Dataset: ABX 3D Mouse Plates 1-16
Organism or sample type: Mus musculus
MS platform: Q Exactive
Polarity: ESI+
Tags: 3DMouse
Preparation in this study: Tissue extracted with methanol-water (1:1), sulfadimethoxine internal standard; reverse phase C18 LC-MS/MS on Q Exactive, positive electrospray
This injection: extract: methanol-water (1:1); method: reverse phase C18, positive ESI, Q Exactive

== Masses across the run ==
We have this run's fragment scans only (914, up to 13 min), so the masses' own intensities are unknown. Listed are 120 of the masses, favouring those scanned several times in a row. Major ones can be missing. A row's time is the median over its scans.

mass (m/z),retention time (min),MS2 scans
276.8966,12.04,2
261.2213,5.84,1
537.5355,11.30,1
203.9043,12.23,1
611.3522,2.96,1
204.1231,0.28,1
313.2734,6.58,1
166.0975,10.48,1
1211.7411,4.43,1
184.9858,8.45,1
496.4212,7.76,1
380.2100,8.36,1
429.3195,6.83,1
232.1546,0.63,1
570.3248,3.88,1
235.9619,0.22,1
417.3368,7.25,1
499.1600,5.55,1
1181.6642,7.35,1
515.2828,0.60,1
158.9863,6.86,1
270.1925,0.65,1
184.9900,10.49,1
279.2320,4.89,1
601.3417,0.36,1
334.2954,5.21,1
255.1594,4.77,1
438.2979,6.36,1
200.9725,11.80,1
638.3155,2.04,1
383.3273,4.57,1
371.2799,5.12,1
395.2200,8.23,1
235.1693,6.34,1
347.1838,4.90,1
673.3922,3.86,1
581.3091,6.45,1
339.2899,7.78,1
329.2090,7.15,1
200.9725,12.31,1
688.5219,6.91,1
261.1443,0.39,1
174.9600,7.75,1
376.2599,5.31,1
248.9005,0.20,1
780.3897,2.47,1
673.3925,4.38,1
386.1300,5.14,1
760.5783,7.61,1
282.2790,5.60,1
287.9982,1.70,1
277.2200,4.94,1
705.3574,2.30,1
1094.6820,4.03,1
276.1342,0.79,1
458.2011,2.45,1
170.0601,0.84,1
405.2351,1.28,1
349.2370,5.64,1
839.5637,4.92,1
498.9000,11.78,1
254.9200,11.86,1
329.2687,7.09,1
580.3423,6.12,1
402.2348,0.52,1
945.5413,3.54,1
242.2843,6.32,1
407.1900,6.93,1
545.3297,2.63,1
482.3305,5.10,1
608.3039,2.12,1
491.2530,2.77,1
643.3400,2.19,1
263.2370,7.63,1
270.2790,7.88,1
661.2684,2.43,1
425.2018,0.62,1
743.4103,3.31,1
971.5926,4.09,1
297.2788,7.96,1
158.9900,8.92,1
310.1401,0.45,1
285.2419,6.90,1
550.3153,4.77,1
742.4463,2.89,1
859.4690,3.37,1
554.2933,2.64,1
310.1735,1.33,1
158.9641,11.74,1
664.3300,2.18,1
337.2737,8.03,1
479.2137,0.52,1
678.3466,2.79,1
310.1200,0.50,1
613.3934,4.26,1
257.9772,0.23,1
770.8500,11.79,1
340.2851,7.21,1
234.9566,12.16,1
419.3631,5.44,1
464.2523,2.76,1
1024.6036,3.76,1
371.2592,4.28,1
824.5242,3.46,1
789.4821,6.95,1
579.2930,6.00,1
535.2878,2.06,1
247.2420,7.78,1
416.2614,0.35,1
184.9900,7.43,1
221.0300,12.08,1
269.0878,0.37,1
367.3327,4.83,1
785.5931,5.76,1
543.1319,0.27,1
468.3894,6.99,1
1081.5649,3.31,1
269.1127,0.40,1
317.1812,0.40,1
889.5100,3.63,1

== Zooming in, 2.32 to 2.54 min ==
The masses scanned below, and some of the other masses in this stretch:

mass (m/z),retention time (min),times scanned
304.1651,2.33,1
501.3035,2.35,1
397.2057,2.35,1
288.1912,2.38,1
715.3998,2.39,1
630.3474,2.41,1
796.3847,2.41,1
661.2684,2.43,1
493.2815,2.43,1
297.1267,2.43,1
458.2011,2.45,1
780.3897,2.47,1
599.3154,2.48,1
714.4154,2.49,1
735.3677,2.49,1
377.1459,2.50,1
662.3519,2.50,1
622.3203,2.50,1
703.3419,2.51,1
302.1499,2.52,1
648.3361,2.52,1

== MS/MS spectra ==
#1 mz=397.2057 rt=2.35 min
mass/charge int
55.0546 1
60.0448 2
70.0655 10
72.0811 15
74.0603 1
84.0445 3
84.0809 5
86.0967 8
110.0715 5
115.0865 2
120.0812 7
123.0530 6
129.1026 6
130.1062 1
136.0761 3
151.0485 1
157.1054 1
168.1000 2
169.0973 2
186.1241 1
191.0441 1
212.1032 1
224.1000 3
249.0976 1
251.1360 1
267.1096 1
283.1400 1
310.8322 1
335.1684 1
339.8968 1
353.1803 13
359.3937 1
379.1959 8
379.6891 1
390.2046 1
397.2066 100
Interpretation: Ion formula probably C16H30N4NaO6+. Confidence 0.62.
Fragment ions:
- 397.2066 C16H30N4NaO6+ precursor
- 379.1959 C16H28N4NaO5+
- 353.1803 C14H26N4NaO5+
- 335.1684 C14H24N4NaO4+
- 283.1400 C12H19N4O4+
- 251.1360 C8H19N4O5+
- 224.1000 C8H15N3NaO3+
- 212.1032 C9H14N3O3+
- 186.1241 C8H16N3O2+
- 169.0973 C8H13N2O2+
- 168.1000 C7H15NNaO2+
- 157.1054 C4H14N4NaO+
- 151.0485 C5H8N2NaO2+
- 136.0761 C8H10NO+
- 129.1026 C6H13N2O+
- 123.0530 C4H8N2NaO+
- 120.0812 C8H10N+
- 115.0865 C5H11N2O+
- 110.0715 C5H8N3+
- 86.0967 C5H12N+
- 84.0809 C5H10N+
- 84.0445 C4H6NO+
- 74.0603 C3H8NO+
- 72.0811 C4H10N+
- 70.0655 C4H8N+
- 60.0448 C2H6NO+
- 55.0546 C4H7+

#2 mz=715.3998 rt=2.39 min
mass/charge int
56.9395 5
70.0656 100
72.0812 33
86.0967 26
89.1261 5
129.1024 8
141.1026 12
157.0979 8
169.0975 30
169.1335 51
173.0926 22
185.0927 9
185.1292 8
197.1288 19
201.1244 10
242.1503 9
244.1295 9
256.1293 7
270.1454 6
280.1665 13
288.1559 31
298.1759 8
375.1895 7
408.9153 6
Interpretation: Ion formula probably C31H55N8O11+. Confidence 0.69.
Candidates for C31H54N8O11 [M+H]+, with the chance of each:
- CC(C)CC(N)C(=O)NC(C)C(=O)NCC(=O)NC(C(=O)NC(CO)C(=O)N1CCCC1C(=O)NC(C)C(=O)NC(C(=O)O)C(C)O)C(C)C (in silico) 12%
- other 88%
Fragment ions:
- 375.1895 C16H23N8O3+
- 298.1759 C14H24N3O4+
- 288.1559 C12H22N3O5+
- 280.1665 C14H22N3O3+
- 270.1454 C12H20N3O4+
- 256.1293 C11H18N3O4+
- 244.1295 C10H18N3O4+
- 242.1503 C11H20N3O3+
- 201.1244 C9H17N2O3+
- 197.1288 C10H17N2O2+
- 185.1292 C9H17N2O2+
- 185.0927 C8H13N2O3+
- 173.0926 C7H13N2O3+
- 169.1335 C9H17N2O+
- 169.0975 C8H13N2O2+
- 157.0979 C7H13N2O2+
- 141.1026 C7H13N2O+
- 129.1024 C6H13N2O+
- 86.0967 C5H12N+
- 72.0812 C4H10N+
- 70.0656 C4H8N+

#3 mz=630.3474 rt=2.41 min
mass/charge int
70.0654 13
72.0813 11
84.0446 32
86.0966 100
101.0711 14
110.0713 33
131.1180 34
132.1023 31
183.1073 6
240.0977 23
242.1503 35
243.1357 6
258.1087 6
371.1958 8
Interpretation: Fragments with one fitting formula: 132.1023 C6H14NO2+, 131.1180 C6H15N2O+, 110.0713 C5H8N3+, 101.0711 C4H9N2O+, 86.0966 C5H12N+, 84.0446 C4H6NO+, 72.0813 C4H10N+, 70.0654 C4H8N+.

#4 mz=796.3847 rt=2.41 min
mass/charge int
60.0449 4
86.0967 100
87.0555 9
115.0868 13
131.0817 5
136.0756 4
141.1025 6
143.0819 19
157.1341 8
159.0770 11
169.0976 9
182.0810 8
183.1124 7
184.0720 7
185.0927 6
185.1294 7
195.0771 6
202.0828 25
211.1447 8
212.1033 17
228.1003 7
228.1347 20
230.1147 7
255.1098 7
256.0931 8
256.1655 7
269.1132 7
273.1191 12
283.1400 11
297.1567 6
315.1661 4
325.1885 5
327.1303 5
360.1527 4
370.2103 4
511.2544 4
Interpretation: Ion formula probably C34H54N9O13+. This ion alone may not settle the call. Confidence 0.61.
Fragment ions:
- 269.1132 C12H17N2O5+
- 256.1655 C12H22N3O3+
- 256.0931 C10H14N3O5+
- 228.1347 C10H18N3O3+
- 228.1003 C10H10N7+
- 212.1033 C9H14N3O3+
- 211.1447 C11H19N2O2+
- 202.0828 C7H12N3O4+
- 195.0771 C9H11N2O3+
- 185.1294 C9H17N2O2+
- 185.0927 C8H13N2O3+
- 184.0720 C7H10N3O3+
- 183.1124 C9H15N2O2+
- 182.0810 C9H12NO3+
- 169.0976 C8H13N2O2+
- 159.0770 C6H11N2O3+
- 157.1341 C8H17N2O+
- 143.0819 C6H11N2O2+
- 141.1025 C7H13N2O+
- 136.0756 C8H10NO+
- 131.0817 C5H11N2O2+
- 115.0868 C5H11N2O+
- 87.0555 C3H7N2O+
- 86.0967 C5H12N+
- 60.0449 C2H6NO+

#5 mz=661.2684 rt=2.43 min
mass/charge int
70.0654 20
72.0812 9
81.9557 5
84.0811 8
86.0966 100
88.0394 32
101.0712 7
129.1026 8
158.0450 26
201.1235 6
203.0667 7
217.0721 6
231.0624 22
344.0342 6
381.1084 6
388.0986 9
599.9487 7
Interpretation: C26H41N6O14+; most likely C26H40N6O14 as [M+H]+. No structure assigned. Confidence 0.89. Likely class: Carboxylic acids and derivatives.
Candidates for C26H40N6O14 [M+H]+, with the chance of each:
- CCC(C)C(NC(=O)C(CC(=O)O)NC(=O)C(CC(=O)O)NC(=O)C(CC(=O)O)NC(C)=O)C(=O)NC(C)C(=O)NC(C)C(=O)O (in silico) 20%
- other 80%
Fragment ions:
- 388.0986 C14H18N3O10+
- 217.0721 C10H9N4O2+
- 203.0667 C7H11N2O5+
- 201.1235 C9H17N2O3+
- 158.0450 C6H8NO4+
- 129.1026 C6H13N2O+
- 101.0712 C4H9N2O+
- 88.0394 C3H6NO2+
- 86.0966 C5H12N+
- 84.0811 C5H10N+
- 72.0812 C4H10N+
- 70.0654 C4H8N+

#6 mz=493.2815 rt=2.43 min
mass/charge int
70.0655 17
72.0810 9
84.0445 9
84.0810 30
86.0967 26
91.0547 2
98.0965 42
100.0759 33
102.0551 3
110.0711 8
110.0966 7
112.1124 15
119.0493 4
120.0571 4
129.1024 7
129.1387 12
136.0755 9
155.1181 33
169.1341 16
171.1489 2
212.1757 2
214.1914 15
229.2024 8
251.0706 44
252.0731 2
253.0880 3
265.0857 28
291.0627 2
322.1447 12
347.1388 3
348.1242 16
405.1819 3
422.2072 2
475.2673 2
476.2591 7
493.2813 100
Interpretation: C28H37N4O4+; most likely C28H36N4O4 as [M+H]+. No structure assigned. Confidence 0.95.
Candidates for C28H36N4O4 [M+H]+, with the chance of each:
- O=C1C2c3cc(ccc3OC2c2ccc(O)cc2)C2CC(O)=NCCCN1CCCCNCCCN2 28%
- O=C1CC2NCCCNCCCCN(CCCN1)C(=O)C=Cc1ccc(O)c(c1)Oc1ccc2cc1 17%
- O=C1CC2NCCCCNCCCN(CCCN1)C(=O)C1c3cc2ccc3OC1c1ccc(O)cc1 5%
- O=C1CC2NCCCNCCCCN(CCCN1)C(=O)C1c3c(cccc32)OC1c1ccc(O)cc1 4%
- other 46%
Fragment ions:
- 493.2813 C28H37N4O4+ precursor
- 422.2072 C24H28N3O4+
- 405.1819 C24H25N2O4+
- 348.1242 C21H18NO4+
- 347.1388 C21H19N2O3+
- 322.1447 C20H20NO3+
- 265.0857 C17H13O3+
- 251.0706 C16H11O3+
- 229.2024 C11H25N4O+
- 214.1914 C11H24N3O+
- 212.1757 C11H22N3O+
- 171.1489 C9H19N2O+
- 169.1341 C9H17N2O+
- 155.1181 C8H15N2O+
- 136.0755 C8H10NO+
- 129.1387 C7H17N2+
- 129.1024 C6H13N2O+
- 119.0493 C8H7O+
- 112.1124 C7H14N+
- 110.0966 C7H12N+
- 110.0711 C5H8N3+
- 102.0551 C4H8NO2+
- 100.0759 C5H10NO+
- 98.0965 C6H12N+
- 91.0547 C7H7+
- 86.0967 C5H12N+
- 84.0810 C5H10N+
- 84.0445 C4H6NO+
- 72.0810 C4H10N+
- 70.0655 C4H8N+

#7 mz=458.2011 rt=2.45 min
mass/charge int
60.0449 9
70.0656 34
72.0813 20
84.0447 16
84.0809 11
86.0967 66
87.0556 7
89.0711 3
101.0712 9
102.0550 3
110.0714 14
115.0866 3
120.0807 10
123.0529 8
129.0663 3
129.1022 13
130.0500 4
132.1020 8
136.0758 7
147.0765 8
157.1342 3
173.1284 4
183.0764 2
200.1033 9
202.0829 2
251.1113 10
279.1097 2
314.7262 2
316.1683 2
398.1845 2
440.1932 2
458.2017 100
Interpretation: Fragments with one fitting formula: 173.1284 C8H17N2O2+, 157.1342 C8H17N2O+, 147.0765 C5H11N2O3+, 136.0758 C8H10NO+, 132.1020 C6H14NO2+, 130.0500 C5H8NO3+, 129.1022 C6H13N2O+, 120.0807 C8H10N+, 110.0714 C5H8N3+, 101.0712 C4H9N2O+, 87.0556 C3H7N2O+, 86.0967 C5H12N+, 84.0809 C5H10N+, 84.0447 C4H6NO+, 72.0813 C4H10N+, 70.0656 C4H8N+, 60.0449 C2H6NO+. Formula candidates: C20H29N5NaO6+, score 0.10.

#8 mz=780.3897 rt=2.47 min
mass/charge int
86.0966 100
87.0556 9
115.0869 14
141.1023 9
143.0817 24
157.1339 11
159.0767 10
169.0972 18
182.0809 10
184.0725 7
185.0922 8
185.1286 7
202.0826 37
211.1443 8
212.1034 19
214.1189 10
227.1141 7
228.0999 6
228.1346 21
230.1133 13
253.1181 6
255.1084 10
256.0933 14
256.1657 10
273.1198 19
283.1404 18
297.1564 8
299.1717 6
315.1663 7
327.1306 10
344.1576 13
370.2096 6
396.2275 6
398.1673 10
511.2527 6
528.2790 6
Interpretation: Ion formula probably C34H54N9O12+. Confidence 0.58.
Fragment ions:
- 511.2527 C22H35N6O8+
- 327.1306 C13H19N4O6+
- 299.1717 C13H23N4O4+
- 297.1564 C13H21N4O4+
- 283.1404 C12H19N4O4+
- 273.1198 C10H17N4O5+
- 256.1657 C12H22N3O3+
- 256.0933 C10H14N3O5+
- 253.1181 C12H17N2O4+
- 230.1133 C9H16N3O4+
- 228.1346 C10H18N3O3+
- 228.0999 C10H10N7+
- 227.1141 C9H15N4O3+
- 214.1189 C9H16N3O3+
- 212.1034 C9H14N3O3+
- 211.1443 C11H19N2O2+
- 202.0826 C7H12N3O4+
- 185.1286 C9H17N2O2+
- 185.0922 C8H13N2O3+
- 182.0809 C9H12NO3+
- 169.0972 C8H13N2O2+
- 159.0767 C6H11N2O3+
- 157.1339 C8H17N2O+
- 143.0817 C6H11N2O2+
- 141.1023 C7H13N2O+
- 115.0869 C5H11N2O+
- 87.0556 C3H7N2O+
- 86.0966 C5H12N+

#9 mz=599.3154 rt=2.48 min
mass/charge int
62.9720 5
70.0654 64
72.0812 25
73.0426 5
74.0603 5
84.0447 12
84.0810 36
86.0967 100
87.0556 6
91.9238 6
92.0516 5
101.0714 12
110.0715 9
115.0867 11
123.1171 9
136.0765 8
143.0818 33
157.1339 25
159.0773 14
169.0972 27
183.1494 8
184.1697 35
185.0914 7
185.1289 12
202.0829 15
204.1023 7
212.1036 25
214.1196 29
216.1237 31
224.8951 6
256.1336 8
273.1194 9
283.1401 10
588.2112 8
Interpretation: Fragments with one fitting formula: 169.0972 C8H13N2O2+, 157.1339 C8H17N2O+, 143.0818 C6H11N2O2+, 123.1171 C9H15+, 115.0867 C5H11N2O+, 110.0715 C5H8N3+, 101.0714 C4H9N2O+, 87.0556 C3H7N2O+, 86.0967 C5H12N+, 84.0810 C5H10N+, 84.0447 C4H6NO+, 74.0603 C3H8NO+, 72.0812 C4H10N+, 70.0654 C4H8N+.

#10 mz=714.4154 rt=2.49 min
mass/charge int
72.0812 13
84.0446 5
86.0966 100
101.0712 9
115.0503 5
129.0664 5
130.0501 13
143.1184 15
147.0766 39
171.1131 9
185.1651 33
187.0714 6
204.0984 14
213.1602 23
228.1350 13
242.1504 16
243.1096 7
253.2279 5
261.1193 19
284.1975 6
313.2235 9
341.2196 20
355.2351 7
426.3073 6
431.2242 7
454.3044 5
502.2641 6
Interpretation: Ion formula probably C31H56N9O10+. Confidence 0.69.
Fragment ions:
- 313.2235 C15H29N4O3+
- 284.1975 C14H26N3O3+
- 261.1193 C9H17N4O5+
- 253.2279 C15H29N2O+
- 242.1504 C11H20N3O3+
- 228.1350 C10H18N3O3+
- 213.1602 C11H21N2O2+
- 204.0984 C7H14N3O4+
- 187.0714 C7H11N2O4+
- 185.1651 C10H21N2O+
- 171.1131 C8H15N2O2+
- 147.0766 C5H11N2O3+
- 143.1184 C7H15N2O+
- 130.0501 C5H8NO3+
- 129.0664 C5H9N2O2+
- 115.0503 C4H7N2O2+
- 101.0712 C4H9N2O+
- 86.0966 C5H12N+
- 84.0446 C4H6NO+
- 72.0812 C4H10N+

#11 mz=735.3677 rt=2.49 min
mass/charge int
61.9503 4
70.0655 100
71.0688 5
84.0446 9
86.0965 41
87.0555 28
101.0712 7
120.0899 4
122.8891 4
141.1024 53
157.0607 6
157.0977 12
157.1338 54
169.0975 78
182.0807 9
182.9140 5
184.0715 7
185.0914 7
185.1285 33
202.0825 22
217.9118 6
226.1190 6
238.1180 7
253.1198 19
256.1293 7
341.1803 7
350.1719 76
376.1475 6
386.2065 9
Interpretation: Fragments with one fitting formula: 169.0975 C8H13N2O2+, 157.1338 C8H17N2O+, 157.0977 C7H13N2O2+, 157.0607 C6H9N2O3+, 141.1024 C7H13N2O+, 101.0712 C4H9N2O+, 87.0555 C3H7N2O+, 86.0965 C5H12N+, 84.0446 C4H6NO+, 70.0655 C4H8N+.

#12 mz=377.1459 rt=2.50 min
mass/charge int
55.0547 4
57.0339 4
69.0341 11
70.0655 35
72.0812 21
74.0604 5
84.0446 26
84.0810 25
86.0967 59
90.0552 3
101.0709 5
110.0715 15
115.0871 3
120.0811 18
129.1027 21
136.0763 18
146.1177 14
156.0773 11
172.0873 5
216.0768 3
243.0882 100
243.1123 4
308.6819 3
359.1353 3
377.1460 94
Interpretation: [M+H]+ of C17H20N4O6, probably Riboflavin, Cc1cc2nc3c(=O)[nH]c(=O)nc-3n(CC(O)C(O)C(O)CO)c2cc1C. Confidence 0.85. Likely class: Pteridines and derivatives.
Candidates for C17H20N4O6 [M+H]+, with the chance of each:
- Riboflavin, Cc1cc2nc3c(=O)[nH]c(=O)nc-3n(CC(O)C(O)C(O)CO)c2cc1C 85%
- other 15%
Fragment ions:
- 377.1460 C17H21N4O6+ precursor
- 243.0882 C12H11N4O2+
- 172.0873 C10H10N3+
- 156.0773 C6H10N3O2+
- 146.1177 C7H16NO2+
- 136.0763 C8H10NO+
- 129.1027 C6H13N2O+
- 120.0811 C8H10N+
- 110.0715 C5H8N3+
- 101.0709 C4H9N2O+
- 86.0967 C5H12N+
- 84.0810 C5H10N+
- 84.0446 C4H6NO+
- 74.0604 C3H8NO+
- 72.0812 C4H10N+
- 70.0655 C4H8N+
- 69.0341 C4H5O+

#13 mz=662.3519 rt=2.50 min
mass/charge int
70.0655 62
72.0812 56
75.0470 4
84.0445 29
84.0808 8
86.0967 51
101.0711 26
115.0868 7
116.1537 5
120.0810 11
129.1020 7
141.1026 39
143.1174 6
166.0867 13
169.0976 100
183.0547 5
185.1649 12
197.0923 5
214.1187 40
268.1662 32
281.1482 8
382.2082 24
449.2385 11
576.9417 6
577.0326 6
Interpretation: Ion formula probably C31H48N7O9+. This scan alone may not settle the call. Confidence 0.76.
Fragment ions:
- 268.1662 C13H22N3O3+
- 214.1187 C9H16N3O3+
- 197.0923 C9H13N2O3+
- 185.1649 C10H21N2O+
- 183.0547 C11H7N2O+
- 169.0976 C8H13N2O2+
- 166.0867 C9H12NO2+
- 143.1174 C7H15N2O+
- 141.1026 C7H13N2O+
- 129.1020 C6H13N2O+
- 120.0810 C8H10N+
- 115.0868 C5H11N2O+
- 101.0711 C4H9N2O+
- 86.0967 C5H12N+
- 84.0808 C5H10N+
- 84.0445 C4H6NO+
- 72.0812 C4H10N+
- 70.0655 C4H8N+

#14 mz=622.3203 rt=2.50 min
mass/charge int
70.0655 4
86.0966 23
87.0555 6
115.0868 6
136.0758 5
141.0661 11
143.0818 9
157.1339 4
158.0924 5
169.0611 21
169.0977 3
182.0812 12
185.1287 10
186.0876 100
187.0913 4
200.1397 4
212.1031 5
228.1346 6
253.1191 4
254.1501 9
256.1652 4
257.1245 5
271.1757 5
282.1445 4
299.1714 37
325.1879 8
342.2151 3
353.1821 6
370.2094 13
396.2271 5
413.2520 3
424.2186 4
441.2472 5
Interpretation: Fragments with one fitting formula: 169.0611 C7H9N2O3+, 143.0818 C6H11N2O2+, 141.0661 C6H9N2O2+, 136.0758 C8H10NO+, 115.0868 C5H11N2O+, 87.0555 C3H7N2O+, 86.0966 C5H12N+.

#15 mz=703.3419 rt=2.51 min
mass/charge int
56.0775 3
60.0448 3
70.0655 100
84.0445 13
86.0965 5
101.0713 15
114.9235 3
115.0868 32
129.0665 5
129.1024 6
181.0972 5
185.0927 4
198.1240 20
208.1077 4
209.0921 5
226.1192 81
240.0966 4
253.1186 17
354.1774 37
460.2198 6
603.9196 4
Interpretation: Fragments with one fitting formula: 129.1024 C6H13N2O+, 129.0665 C5H9N2O2+, 115.0868 C5H11N2O+, 101.0713 C4H9N2O+, 84.0445 C4H6NO+, 70.0655 C4H8N+.

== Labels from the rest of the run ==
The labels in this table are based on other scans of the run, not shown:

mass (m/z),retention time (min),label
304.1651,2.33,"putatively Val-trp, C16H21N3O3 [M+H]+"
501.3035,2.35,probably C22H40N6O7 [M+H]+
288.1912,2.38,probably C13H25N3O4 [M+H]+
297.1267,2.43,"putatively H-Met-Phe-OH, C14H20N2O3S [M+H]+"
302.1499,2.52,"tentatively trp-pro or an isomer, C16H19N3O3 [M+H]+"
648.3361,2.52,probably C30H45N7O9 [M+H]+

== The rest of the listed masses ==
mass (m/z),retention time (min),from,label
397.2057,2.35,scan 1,tentatively C16H30N4NaO6+
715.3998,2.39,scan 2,tentatively C31H55N8O11+
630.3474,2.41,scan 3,unknown
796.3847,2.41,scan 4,tentatively C34H54N9O13+
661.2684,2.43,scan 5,probably C26H40N6O14 [M+H]+
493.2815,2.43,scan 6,probably C28H36N4O4 [M+H]+
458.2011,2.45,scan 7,unknown
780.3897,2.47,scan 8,tentatively C34H54N9O12+
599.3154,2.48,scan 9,unknown
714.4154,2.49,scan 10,tentatively C31H56N9O10+
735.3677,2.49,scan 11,unknown
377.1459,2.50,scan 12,"likely Riboflavin, C17H20N4O6 [M+H]+"
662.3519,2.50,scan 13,tentatively C31H48N7O9+
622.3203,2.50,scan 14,unknown
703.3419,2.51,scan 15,unknown